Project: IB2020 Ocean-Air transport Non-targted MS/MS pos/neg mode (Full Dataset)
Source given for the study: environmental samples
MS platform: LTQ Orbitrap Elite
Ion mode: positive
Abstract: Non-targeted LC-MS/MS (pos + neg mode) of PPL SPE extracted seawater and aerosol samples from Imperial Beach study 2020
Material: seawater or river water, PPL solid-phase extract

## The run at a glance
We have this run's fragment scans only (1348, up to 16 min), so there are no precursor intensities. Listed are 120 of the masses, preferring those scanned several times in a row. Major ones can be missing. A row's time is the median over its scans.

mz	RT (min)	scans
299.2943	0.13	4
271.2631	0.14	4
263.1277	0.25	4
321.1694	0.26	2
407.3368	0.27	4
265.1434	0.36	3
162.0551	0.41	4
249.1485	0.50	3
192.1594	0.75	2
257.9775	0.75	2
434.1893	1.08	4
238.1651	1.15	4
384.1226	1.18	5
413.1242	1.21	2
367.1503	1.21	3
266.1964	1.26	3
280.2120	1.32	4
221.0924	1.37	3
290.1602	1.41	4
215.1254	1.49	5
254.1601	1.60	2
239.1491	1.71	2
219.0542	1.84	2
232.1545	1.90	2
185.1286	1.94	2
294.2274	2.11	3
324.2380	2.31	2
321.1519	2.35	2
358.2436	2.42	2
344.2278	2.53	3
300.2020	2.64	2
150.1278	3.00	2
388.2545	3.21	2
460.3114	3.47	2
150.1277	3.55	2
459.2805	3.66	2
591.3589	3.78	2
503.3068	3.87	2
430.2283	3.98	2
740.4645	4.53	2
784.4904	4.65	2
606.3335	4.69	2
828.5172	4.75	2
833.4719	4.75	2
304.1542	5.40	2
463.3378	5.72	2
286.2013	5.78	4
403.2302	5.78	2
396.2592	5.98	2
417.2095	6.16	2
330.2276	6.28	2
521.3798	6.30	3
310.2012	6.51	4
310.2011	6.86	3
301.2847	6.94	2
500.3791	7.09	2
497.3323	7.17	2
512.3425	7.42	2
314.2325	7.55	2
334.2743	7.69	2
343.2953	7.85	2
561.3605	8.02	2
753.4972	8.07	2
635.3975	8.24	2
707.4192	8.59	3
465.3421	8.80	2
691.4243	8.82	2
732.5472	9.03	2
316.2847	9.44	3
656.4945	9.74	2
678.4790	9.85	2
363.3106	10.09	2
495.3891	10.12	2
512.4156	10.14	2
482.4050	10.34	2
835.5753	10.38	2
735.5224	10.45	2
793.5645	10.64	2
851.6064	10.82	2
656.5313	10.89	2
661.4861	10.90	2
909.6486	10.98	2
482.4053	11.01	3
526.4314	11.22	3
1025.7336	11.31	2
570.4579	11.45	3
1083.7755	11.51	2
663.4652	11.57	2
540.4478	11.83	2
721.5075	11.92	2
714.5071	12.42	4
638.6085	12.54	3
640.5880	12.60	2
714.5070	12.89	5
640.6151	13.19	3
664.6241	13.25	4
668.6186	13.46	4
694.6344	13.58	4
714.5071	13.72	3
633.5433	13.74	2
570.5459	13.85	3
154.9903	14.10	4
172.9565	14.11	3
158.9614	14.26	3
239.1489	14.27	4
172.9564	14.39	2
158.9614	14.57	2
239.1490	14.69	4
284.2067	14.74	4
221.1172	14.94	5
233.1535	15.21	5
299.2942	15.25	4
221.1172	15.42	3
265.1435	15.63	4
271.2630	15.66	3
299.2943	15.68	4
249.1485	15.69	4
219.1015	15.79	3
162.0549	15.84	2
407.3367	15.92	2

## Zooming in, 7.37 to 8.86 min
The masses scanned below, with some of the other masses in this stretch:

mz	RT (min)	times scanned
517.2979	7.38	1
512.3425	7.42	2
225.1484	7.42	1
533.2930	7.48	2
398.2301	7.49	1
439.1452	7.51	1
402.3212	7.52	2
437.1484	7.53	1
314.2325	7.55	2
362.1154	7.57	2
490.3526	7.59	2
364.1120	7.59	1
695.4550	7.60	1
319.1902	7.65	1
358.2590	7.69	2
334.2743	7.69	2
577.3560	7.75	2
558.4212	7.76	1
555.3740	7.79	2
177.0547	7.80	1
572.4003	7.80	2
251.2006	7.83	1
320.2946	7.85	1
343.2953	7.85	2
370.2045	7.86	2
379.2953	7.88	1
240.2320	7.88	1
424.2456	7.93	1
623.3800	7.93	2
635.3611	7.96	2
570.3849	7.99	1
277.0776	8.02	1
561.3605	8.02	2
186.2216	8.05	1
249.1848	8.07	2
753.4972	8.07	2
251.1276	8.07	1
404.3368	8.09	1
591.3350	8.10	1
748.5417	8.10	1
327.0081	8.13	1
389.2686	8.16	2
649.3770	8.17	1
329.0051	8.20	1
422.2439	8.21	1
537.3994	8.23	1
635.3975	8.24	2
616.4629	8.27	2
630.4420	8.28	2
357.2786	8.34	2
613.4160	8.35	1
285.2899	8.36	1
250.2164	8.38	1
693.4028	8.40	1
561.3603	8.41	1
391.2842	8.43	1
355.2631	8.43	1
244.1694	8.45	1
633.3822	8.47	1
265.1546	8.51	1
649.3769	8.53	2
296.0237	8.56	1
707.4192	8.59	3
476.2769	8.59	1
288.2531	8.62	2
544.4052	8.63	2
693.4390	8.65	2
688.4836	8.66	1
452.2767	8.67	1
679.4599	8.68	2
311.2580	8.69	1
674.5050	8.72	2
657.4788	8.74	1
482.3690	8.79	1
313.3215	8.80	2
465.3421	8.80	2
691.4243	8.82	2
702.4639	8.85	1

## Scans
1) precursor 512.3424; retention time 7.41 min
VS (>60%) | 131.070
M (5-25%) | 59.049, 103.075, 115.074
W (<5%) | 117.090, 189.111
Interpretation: Tentative composition C24H50NO10+.
Fragment ions: 59.049 C3H7O+; 103.075 C5H11O2+; 115.074 C6H11O2+; 131.070 C6H11O3+

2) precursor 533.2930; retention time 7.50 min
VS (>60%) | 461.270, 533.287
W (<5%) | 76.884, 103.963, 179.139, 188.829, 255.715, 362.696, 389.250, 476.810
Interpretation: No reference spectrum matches. Tentative formulas, best first: C24H46NaO11+, score 0.31.

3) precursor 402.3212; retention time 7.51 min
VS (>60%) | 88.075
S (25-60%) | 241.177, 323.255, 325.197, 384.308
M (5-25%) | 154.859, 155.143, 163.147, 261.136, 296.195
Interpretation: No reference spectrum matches. Formula: undetermined. Mass differences fit H2O to 384.308. Small ions: 155.143 C10H19O+, 88.075 C4H10NO+.

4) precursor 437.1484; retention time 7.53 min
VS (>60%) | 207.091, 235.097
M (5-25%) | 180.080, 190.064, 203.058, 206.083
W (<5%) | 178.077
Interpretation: [M+H]+ of Losartan carboxylic acid (C22H21ClN6O2); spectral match. c1(Cn2c(CCCC)nc(Cl)c2C(=O)O)ccc(-c2ccccc2-c2nn[nH]n2)cc1.
Fragment ions: 180.080 C13H10N+; 190.064 C14H8N+; 203.058 C8H12ClN2O2+; 207.091 C14H11N2+; 235.097 C14H11N4+

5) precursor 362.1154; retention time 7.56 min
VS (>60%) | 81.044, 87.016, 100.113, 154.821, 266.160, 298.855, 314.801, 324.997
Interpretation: Ion formula C19H21ClNO4+; adduct and structure open. A better scan would help confirm this.

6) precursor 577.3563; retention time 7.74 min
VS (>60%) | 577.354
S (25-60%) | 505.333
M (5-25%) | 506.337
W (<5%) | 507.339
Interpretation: C27H54NaO11+; most likely C27H54O11 as [M+Na]+. No structure assigned. A better scan would help confirm this.
Possible structures for C27H54O11 [M+Na]+ (probability): CC(O)COC(C)COC(C)COC(C)COC(C)COC(C)COC(C)COC(C)COCCC(=O)O: 23%; CCCCCCCCOCCOCCOCCOCCOCCOCCOCCOCCOCCC(=O)O: 22%; other: 55%

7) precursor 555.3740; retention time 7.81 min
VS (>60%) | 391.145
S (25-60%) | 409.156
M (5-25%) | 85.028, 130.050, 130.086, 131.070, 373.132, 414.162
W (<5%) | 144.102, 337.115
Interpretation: Elutes with scan 6, and together they fit one molecule, C27H54O11, as [M+Na]+ there and [M+H]+ here. So this ion is probably C27H55O11+.

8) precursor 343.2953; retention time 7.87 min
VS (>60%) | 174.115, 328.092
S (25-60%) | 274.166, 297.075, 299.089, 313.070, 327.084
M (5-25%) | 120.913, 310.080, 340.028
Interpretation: Ion formula C19H39N2O3+; adduct and structure open. A better scan would help confirm this.

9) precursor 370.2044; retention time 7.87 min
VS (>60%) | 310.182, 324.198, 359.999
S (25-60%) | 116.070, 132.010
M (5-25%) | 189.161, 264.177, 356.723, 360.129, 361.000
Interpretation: C19H32NO4S+; most likely C19H31NO4S as [M+H]+. No structure assigned. Likely class: Carboxylic acids and derivatives. A better scan would help confirm this.
Fragment ions: 116.070 C5H10NO2+; 132.010 C4H6NO2S+; 264.177 C16H26NS+ (C3H6O4 lost); 310.182 C17H28NO2S+ (C2H4O2 lost); 324.198 C18H30NO2S+ (CH2O2 lost)

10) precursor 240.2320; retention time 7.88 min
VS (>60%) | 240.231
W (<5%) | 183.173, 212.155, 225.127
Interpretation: Tentative composition C15H30NO+.

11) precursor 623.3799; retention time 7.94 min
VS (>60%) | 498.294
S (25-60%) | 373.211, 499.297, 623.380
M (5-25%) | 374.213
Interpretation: Tentative composition C35H51N4O6+.
Fragment ions: 373.211 C21H29N2O4+; 498.294 C28H40N3O5+ (C7H11NO lost); 623.380 precursor

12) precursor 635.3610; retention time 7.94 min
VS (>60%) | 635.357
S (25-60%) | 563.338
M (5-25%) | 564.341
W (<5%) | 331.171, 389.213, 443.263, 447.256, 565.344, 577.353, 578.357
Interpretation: Tentative composition C29H56NaO13+. This ion alone may not settle the call.
Fragment ions: 331.171 C14H28NaO7+; 563.338 C26H52NaO11+ (C3H4O2 lost); 577.353 C27H54NaO11+ (C2H2O2 lost); 635.357 precursor

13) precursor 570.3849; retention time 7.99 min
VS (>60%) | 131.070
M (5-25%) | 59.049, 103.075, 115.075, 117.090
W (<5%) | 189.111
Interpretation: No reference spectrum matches. Tentative formulas, best first: C27H56NO11+, score 0.80. If right, neutral C27H52O11, [M+NH4]+. Assuming C27H56NO11+: fragment formulas: 131.070 C6H11O3+, 117.090 C6H13O2+, 115.075 C6H11O2+, 103.075 C5H11O2+, 59.049 C3H7O+.

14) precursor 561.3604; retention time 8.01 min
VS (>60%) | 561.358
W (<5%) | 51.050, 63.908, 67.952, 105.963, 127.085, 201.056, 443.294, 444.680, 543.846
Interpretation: Tentative composition C27H54NaO10+. This ion alone may not settle the call.

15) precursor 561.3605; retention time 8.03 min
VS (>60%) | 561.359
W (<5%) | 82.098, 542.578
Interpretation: Ion formula C27H54NaO10+; adduct and structure open. This ion alone may not settle the call.

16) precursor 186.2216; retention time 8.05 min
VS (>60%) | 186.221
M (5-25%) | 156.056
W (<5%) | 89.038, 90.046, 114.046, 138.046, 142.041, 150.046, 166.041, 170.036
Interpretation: Tentative composition C12H28N+. A better scan would help confirm this.

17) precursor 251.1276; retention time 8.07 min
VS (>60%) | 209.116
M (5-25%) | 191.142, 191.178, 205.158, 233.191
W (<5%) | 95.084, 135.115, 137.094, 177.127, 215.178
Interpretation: C14H19O4+; most likely C14H18O4 as [M+H]+. No structure assigned.
Fragment ions: 209.116 C12H17O3+ (C2H2O lost)

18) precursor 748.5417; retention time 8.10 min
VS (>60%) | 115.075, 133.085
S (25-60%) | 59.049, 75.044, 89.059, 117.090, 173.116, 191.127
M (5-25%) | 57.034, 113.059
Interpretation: C36H78NO14+; most likely C36H74O14 as [M+NH4]+. No structure assigned.
Fragment ions: 57.034 C3H5O+; 59.049 C3H7O+; 75.044 C3H7O2+; 89.059 C4H9O2+; 113.059 C6H9O2+; 115.075 C6H11O2+; 117.090 C6H13O2+; 133.085 C6H13O3+; 173.116 C9H17O3+; 191.127 C9H19O4+
Possible structures for C36H74O14 [M+NH4]+ (probability): CC(O)COC(C)COC(C)COC(C)COC(C)COC(C)COC(C)COC(C)COC(C)COC(C)COC(C)COCC(O)CO (in silico): 4%; OCCCOCCCOCCCOCCCOCC(COCCCOCCCOCCCOCCCO)OCCCOCCCOCCCO: 3%; CC(O)COC(C)COC(C)COC(C)COC(C)COC(C)COC(C)COC(C)COC(C)COC(C)COC(C)COC(CO)CO (in silico): 3%; other: 90%

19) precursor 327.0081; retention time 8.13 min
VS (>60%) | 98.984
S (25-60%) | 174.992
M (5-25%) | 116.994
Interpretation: Tentative composition C9H19Cl3O4P+. Likely class: Organic phosphoric acids and derivatives.

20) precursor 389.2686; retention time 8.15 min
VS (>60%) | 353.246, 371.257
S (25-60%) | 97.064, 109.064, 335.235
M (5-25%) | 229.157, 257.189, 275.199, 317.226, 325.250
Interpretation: [M+H]+ of C24H36O4; a weak lead is 12beta-Hydroxy-3-oxochol-4-en-24-oic Acid, CC(CCC(=O)O)C1CCC2C3CCC4=CC(=O)CCC4(C)C3CC(O)C12C or something close to it.
Fragment ions: 97.064 C6H9O+; 109.064 C7H9O+; 257.189 C18H25O+ (C6H12O3 lost); 275.199 C18H27O2+ (C6H10O2 lost); 317.226 C24H29+; 325.250 C23H33O+ (CH2O2 + H2O lost); 335.235 C24H31O+ (3 H2O lost); 353.246 C24H33O2+ (2 H2O lost); 371.257 C24H35O3+ (H2O lost)
Possible structures for C24H36O4 [M+H]+ (probability): 12beta-Hydroxy-3-oxochol-4-en-24-oic Acid, CC(CCC(=O)O)C1CCC2C3CCC4=CC(=O)CCC4(C)C3CC(O)C12C: 34%; 6beta-Hydroxy-3-oxochol-4-en-24-oic Acid, CC(CCC(=O)O)C1CCC2C3CC(O)C4=CC(=O)CCC4(C)C3CCC12C: 5%; other: 61%

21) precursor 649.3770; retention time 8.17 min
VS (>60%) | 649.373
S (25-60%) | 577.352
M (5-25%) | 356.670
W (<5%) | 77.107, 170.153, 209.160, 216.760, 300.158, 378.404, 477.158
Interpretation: C30H58NaO13+; most likely C30H58O13 as [M+Na]+. No structure assigned. This ion alone may not settle the call.
Fragment ions: 577.352 C27H54NaO11+ (C3H4O2 lost); 649.373 precursor

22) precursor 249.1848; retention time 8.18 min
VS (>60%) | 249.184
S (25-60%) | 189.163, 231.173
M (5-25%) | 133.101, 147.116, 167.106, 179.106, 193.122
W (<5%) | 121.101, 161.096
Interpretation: C16H25O2+; most likely C16H24O2 as [M+H]+. No structure assigned.
Fragment ions: 121.101 C9H13+ (C7H12O2 lost); 133.101 C10H13+ (C6H12O2 lost); 147.116 C11H15+ (C5H10O2 lost); 161.096 C11H13O+ (C5H12O lost); 167.106 C10H15O2+ (C6H10 lost); 179.106 C11H15O2+ (C5H10 lost); 189.163 C14H21+ (C2H4O2 lost); 193.122 C12H17O2+ (C4H8 lost); 231.173 C16H23O+ (H2O lost); 249.184 precursor

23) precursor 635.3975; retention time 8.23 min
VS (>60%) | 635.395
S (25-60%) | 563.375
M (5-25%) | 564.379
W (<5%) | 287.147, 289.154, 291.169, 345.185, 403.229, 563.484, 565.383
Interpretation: C30H60NaO12+; most likely C30H60O12 as [M+Na]+. No structure assigned. This ion alone may not settle the call.

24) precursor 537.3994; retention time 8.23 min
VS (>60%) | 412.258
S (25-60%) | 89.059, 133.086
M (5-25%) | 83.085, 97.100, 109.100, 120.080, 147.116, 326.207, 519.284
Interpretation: Tentative composition C31H54NO6+. The selected precursor is its M+1 isotope peak.

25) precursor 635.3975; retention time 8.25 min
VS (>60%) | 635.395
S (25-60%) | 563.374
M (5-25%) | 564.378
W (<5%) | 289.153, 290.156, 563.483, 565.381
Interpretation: C30H60NaO12+; most likely C30H60O12 as [M+Na]+. No structure assigned. This ion alone may not settle the call.
Fragment ions: 563.374 C27H56NaO10+ (C3H4O2 lost); 635.395 precursor

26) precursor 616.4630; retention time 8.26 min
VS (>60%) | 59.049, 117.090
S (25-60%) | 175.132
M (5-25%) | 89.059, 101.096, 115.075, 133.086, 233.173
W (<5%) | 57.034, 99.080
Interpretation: [M+NH4]+ of C30H62O11, probably PPG (10), CC(O)COC(C)COC(C)COC(C)COC(C)COC(C)COC(C)COC(C)COC(C)COC(C)CO. Likely class: Organooxygen compounds.
Fragment ions: 59.049 C3H7O+; 89.059 C4H9O2+; 99.080 C6H11O+; 101.096 C6H13O+; 115.075 C6H11O2+; 117.090 C6H13O2+; 133.086 C6H13O3+; 175.132 C9H19O3+
Possible structures for C30H62O11 [M+NH4]+ (probability): PPG (10), CC(O)COC(C)COC(C)COC(C)COC(C)COC(C)COC(C)COC(C)COC(C)COC(C)CO: 80%; CC(O)COC(C)COC(C)COC(C)COC(C)COCC(C)OCC(C)OCC(C)OCC(C)OCC(C)O: 6%; other: 14%

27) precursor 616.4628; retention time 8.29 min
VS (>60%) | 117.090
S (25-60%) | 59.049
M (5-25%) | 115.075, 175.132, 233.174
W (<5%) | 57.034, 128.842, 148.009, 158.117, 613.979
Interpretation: [M+NH4]+ of C30H62O11, probably PPG (10), CC(O)COC(C)COC(C)COC(C)COC(C)COC(C)COC(C)COC(C)COC(C)COC(C)CO.
Fragment ions: 57.034 C3H5O+; 59.049 C3H7O+; 115.075 C6H11O2+; 117.090 C6H13O2+; 175.132 C9H19O3+; 233.174 C12H25O4+
Possible structures for C30H62O11 [M+NH4]+ (probability): PPG (10), CC(O)COC(C)COC(C)COC(C)COC(C)COC(C)COC(C)COC(C)COC(C)COC(C)CO: 78%; CC(O)COC(C)COC(C)COC(C)COC(C)COCC(C)OCC(C)OCC(C)OCC(C)OCC(C)O: 6%; other: 16%

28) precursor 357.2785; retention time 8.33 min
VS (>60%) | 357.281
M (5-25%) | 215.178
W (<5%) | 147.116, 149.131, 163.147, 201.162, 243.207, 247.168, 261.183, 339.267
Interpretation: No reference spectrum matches. Formula: undetermined. Mass differences fit H2O to 339.267.

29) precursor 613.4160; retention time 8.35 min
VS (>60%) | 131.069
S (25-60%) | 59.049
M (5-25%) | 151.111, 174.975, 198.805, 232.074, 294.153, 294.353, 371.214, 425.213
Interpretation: Tentative composition C30H61O12+.
Fragment ions: 59.049 C3H7O+; 131.069 C6H11O3+; 151.111 C10H15O+

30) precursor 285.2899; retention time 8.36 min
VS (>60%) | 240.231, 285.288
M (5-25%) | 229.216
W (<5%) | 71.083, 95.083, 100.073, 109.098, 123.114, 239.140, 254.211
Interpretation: Ion formula C17H37N2O+; adduct and structure open. A better scan would help confirm this.
Fragment ions: 240.231 C15H30NO+ (C2H7N lost); 285.288 precursor
Possible structures for C17H36N2O [M+H]+ (probability): N-[3-(Dimethylamino)propyl]dodecanamide, CCCCCCCCCCCC(=O)NCCCN(C)C: 36%; N-[2-(dimethylamino)ethyl]tridecanamide, CCCCCCCCCCCCC(=O)NCCN(C)C: 6%; N-[3-(ethylamino)propyl]dodecanamide, CCCCCCCCCCCC(=O)NCCCNCC: 5%; other: 53%

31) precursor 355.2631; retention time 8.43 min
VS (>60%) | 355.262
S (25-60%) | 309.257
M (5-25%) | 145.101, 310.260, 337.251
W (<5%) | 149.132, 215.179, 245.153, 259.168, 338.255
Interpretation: [M+H-2H2O]+ of C24H38O4; best candidate, uncertain: 12-Ketolithocholic acid, CC(CCC(=O)O)C1CCC2C3CCC4CC(O)CCC4(C)C3CC(=O)C12C. Likely class: Steroids and steroid derivatives.
Fragment ions: 145.101 C11H13+; 149.132 C11H17+; 215.179 C16H23+ (C8H12O2 lost); 245.153 C16H21O2+ (C8H14 lost); 259.168 C17H23O2+ (C7H12 lost); 309.257 C23H33+ (CH2O2 lost); 337.251 C24H33O+ (H2O lost); 355.262 precursor
Possible structures for C24H38O4 [M+H-2H2O]+ (probability): 12-Ketolithocholic acid, CC(CCC(=O)O)C1CCC2C3CCC4CC(O)CCC4(C)C3CC(=O)C12C: 60%; other: 40%

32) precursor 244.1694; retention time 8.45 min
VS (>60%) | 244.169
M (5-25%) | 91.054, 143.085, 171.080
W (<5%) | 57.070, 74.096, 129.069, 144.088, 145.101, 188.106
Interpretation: [M+H]+ of C16H21NO; best candidate, uncertain: Isobutylphendienamide, CC(C)CNC(=O)C=CC=CCc1ccccc1.
Fragment ions: 74.096 C4H12N+ (C12H10O lost); 91.054 C7H7+ (C9H15NO lost); 129.069 C10H9+ (C6H13NO lost); 143.085 C11H11+ (C5H11NO lost); 145.101 C11H13+ (C5H9NO lost); 171.080 C12H11O+ (C4H11N lost); 188.106 C12H14NO+ (C4H8 lost); 244.169 precursor
Possible structures for C16H21NO [M+H]+ (probability): Isobutylphendienamide, CC(C)CNC(=O)C=CC=CCc1ccccc1: 63%; other: 37%

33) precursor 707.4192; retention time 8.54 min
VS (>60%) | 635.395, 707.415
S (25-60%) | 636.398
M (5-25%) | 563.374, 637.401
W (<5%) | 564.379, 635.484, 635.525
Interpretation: C33H64NaO14+; most likely C33H64O14 as [M+Na]+. No structure assigned. This ion alone may not settle the call.
Fragment ions: 563.374 C27H56NaO10+ (C6H8O4 lost); 635.395 C30H60NaO12+ (C3H4O2 lost); 707.415 precursor

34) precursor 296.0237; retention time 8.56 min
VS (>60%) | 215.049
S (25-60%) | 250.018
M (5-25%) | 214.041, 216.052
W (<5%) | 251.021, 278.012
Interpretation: [M+H]+ of C14H11Cl2NO2, probably Diclofenac, O=C(O)Cc1ccccc1Nc1c(Cl)cccc1Cl. Likely class: Benzene and substituted derivatives.
Fragment ions: 214.041 C13H9ClN+ (CH3ClO2 lost); 215.049 C13H10ClN+•; 250.018 C13H10Cl2N+ (CH2O2 lost)
Possible structures for C14H11Cl2NO2 [M+H]+ (probability): Diclofenac, O=C(O)Cc1ccccc1Nc1c(Cl)cccc1Cl: 80%; 2-[3-amino-2-(2,6-dichlorophenyl)phenyl]acetic acid, Nc1cccc(CC(=O)O)c1-c1c(Cl)cccc1Cl: 5%; other: 15%

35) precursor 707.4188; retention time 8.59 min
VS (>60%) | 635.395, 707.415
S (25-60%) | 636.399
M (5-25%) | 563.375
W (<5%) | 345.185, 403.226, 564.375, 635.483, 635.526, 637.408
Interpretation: C33H64NaO14+; most likely C33H64O14 as [M+Na]+. No structure assigned. Likely class: Carboxylic acids and derivatives. This ion alone may not settle the call.
Fragment ions: 563.375 C27H56NaO10+ (C6H8O4 lost); 635.395 C30H60NaO12+ (C3H4O2 lost); 707.415 precursor

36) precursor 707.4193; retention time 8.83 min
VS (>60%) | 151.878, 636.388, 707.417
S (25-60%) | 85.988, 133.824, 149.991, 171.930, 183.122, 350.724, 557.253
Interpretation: Ion formula C33H64NaO14+; adduct and structure open. This ion alone may not settle the call. Some main peaks are unassigned, so the spectrum may be mixed.

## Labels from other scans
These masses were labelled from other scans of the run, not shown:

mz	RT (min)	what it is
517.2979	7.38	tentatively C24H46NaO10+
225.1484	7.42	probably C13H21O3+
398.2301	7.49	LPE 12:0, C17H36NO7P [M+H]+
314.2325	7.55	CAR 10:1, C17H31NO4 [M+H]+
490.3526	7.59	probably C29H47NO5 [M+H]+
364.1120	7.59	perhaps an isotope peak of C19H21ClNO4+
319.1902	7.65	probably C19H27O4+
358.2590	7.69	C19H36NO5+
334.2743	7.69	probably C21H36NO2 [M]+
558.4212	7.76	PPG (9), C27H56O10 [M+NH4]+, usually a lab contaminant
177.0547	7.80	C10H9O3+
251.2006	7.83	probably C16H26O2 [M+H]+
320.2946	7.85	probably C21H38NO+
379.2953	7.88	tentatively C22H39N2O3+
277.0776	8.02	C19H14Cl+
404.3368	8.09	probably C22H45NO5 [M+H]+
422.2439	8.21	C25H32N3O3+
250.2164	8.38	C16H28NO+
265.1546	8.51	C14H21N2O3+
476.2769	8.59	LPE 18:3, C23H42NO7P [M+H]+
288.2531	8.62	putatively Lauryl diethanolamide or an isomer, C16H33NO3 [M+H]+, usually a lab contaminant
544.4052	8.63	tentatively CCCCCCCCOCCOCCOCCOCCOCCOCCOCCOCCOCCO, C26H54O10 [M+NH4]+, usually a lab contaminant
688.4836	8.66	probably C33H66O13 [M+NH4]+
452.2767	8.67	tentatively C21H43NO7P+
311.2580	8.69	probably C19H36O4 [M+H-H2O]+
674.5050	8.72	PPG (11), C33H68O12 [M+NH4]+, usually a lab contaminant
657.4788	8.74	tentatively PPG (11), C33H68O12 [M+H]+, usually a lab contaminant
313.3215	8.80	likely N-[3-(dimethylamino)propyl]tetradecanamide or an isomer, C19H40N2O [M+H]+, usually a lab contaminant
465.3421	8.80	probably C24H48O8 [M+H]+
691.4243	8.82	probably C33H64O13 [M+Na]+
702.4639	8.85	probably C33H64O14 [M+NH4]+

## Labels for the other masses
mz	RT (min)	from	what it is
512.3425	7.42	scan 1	tentatively C24H50NO10+
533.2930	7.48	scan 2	unassigned
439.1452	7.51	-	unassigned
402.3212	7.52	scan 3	unassigned
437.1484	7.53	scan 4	putatively Losartan carboxylic acid, C22H21ClN6O2 [M+H]+
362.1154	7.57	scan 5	probably C19H21ClNO4+
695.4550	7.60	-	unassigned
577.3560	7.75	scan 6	probably C27H54O11 [M+Na]+
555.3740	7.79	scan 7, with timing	probably [M+H]+ of the molecule that gives 577.3560 (C27H54O11)
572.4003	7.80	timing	probably [M+NH4]+ of the molecule that gives 577.3560 (C27H54O11)
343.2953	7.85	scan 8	probably C19H39N2O3+
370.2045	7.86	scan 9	probably C19H31NO4S [M+H]+
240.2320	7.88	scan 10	tentatively C15H30NO+
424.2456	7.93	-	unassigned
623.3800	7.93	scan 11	tentatively C35H51N4O6+
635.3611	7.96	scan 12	tentatively C29H56NaO13+
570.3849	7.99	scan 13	unassigned
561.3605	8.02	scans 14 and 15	tentatively C27H54NaO10+
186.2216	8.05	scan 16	tentatively C12H28N+
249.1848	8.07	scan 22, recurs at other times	probably C16H24O2 [M+H]+ (perhaps background, or a peak's tail)
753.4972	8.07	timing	probably [M+Na]+ of the molecule that gives 748.5417 (C36H74O14)
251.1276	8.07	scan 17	probably C14H18O4 [M+H]+
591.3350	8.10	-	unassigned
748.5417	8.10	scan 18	probably C36H74O14 [M+NH4]+
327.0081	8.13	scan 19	tentatively C9H19Cl3O4P+
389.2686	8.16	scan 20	tentatively 12beta-Hydroxy-3-oxochol-4-en-24-oic Acid or an isomer, C24H36O4 [M+H]+
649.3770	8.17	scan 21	probably C30H58O13 [M+Na]+
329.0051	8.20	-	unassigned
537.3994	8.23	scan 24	perhaps an isotope peak of C31H54NO6+
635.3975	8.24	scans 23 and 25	probably C30H60O12 [M+Na]+
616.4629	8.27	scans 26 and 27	likely PPG (10), C30H62O11 [M+NH4]+, usually a lab contaminant
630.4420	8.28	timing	probably [M+NH4]+ of the molecule that gives 635.3975 (C30H60O12)
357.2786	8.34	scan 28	unassigned
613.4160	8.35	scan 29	tentatively C30H61O12+
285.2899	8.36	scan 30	probably C17H37N2O+
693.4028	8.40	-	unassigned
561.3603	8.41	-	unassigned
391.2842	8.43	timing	probably [M+H]+ of the molecule that gives 355.2631 (tentatively 12-Ketolithocholic acid)
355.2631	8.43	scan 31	tentatively 12-Ketolithocholic acid, C24H38O4 [M+H-2H2O]+
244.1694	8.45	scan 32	tentatively Isobutylphendienamide, C16H21NO [M+H]+
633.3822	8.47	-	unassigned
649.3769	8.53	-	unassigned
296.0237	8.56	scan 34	likely Diclofenac, C14H11Cl2NO2 [M+H]+
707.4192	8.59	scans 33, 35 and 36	probably C33H64O14 [M+Na]+
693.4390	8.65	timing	probably [M+Na]+ of the molecule that gives 688.4836 (C33H66O13)
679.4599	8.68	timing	probably [M+Na]+ of the molecule that gives 674.5050 (PPG (11)), usually a lab contaminant
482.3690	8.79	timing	probably [M+NH4]+ of the molecule that gives 465.3421 (C24H48O8)

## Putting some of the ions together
- At 7.75 min, 3 masses probably come from one molecule, C27H54O11: 577.3560 [M+Na]+, 555.3740 [M+H]+ and 572.4003 [M+NH4]+.
- At 8.10 min, 2 masses probably come from one molecule, C36H74O14: 748.5417 [M+NH4]+ and 753.4972 [M+Na]+.
- At 8.24 min, 2 masses probably come from one molecule, C30H60O12: 635.3975 [M+Na]+ and 630.4420 [M+NH4]+.
- At 8.43 min, 2 masses probably come from one molecule, tentatively 12-Ketolithocholic acid (C24H38O4): 355.2631 [M+H-2H2O]+ and 391.2842 [M+H]+.
- At 8.66 min, 2 masses probably come from one molecule, C33H66O13: 688.4836 [M+NH4]+ and 693.4390 [M+Na]+.
- At 8.72 min, 2 masses probably come from one molecule, PPG (11) (C33H68O12), usually a lab contaminant: 674.5050 [M+NH4]+ and 679.4599 [M+Na]+.
- At 8.80 min, 2 masses probably come from one molecule, C24H48O8: 465.3421 [M+H]+ and 482.3690 [M+NH4]+.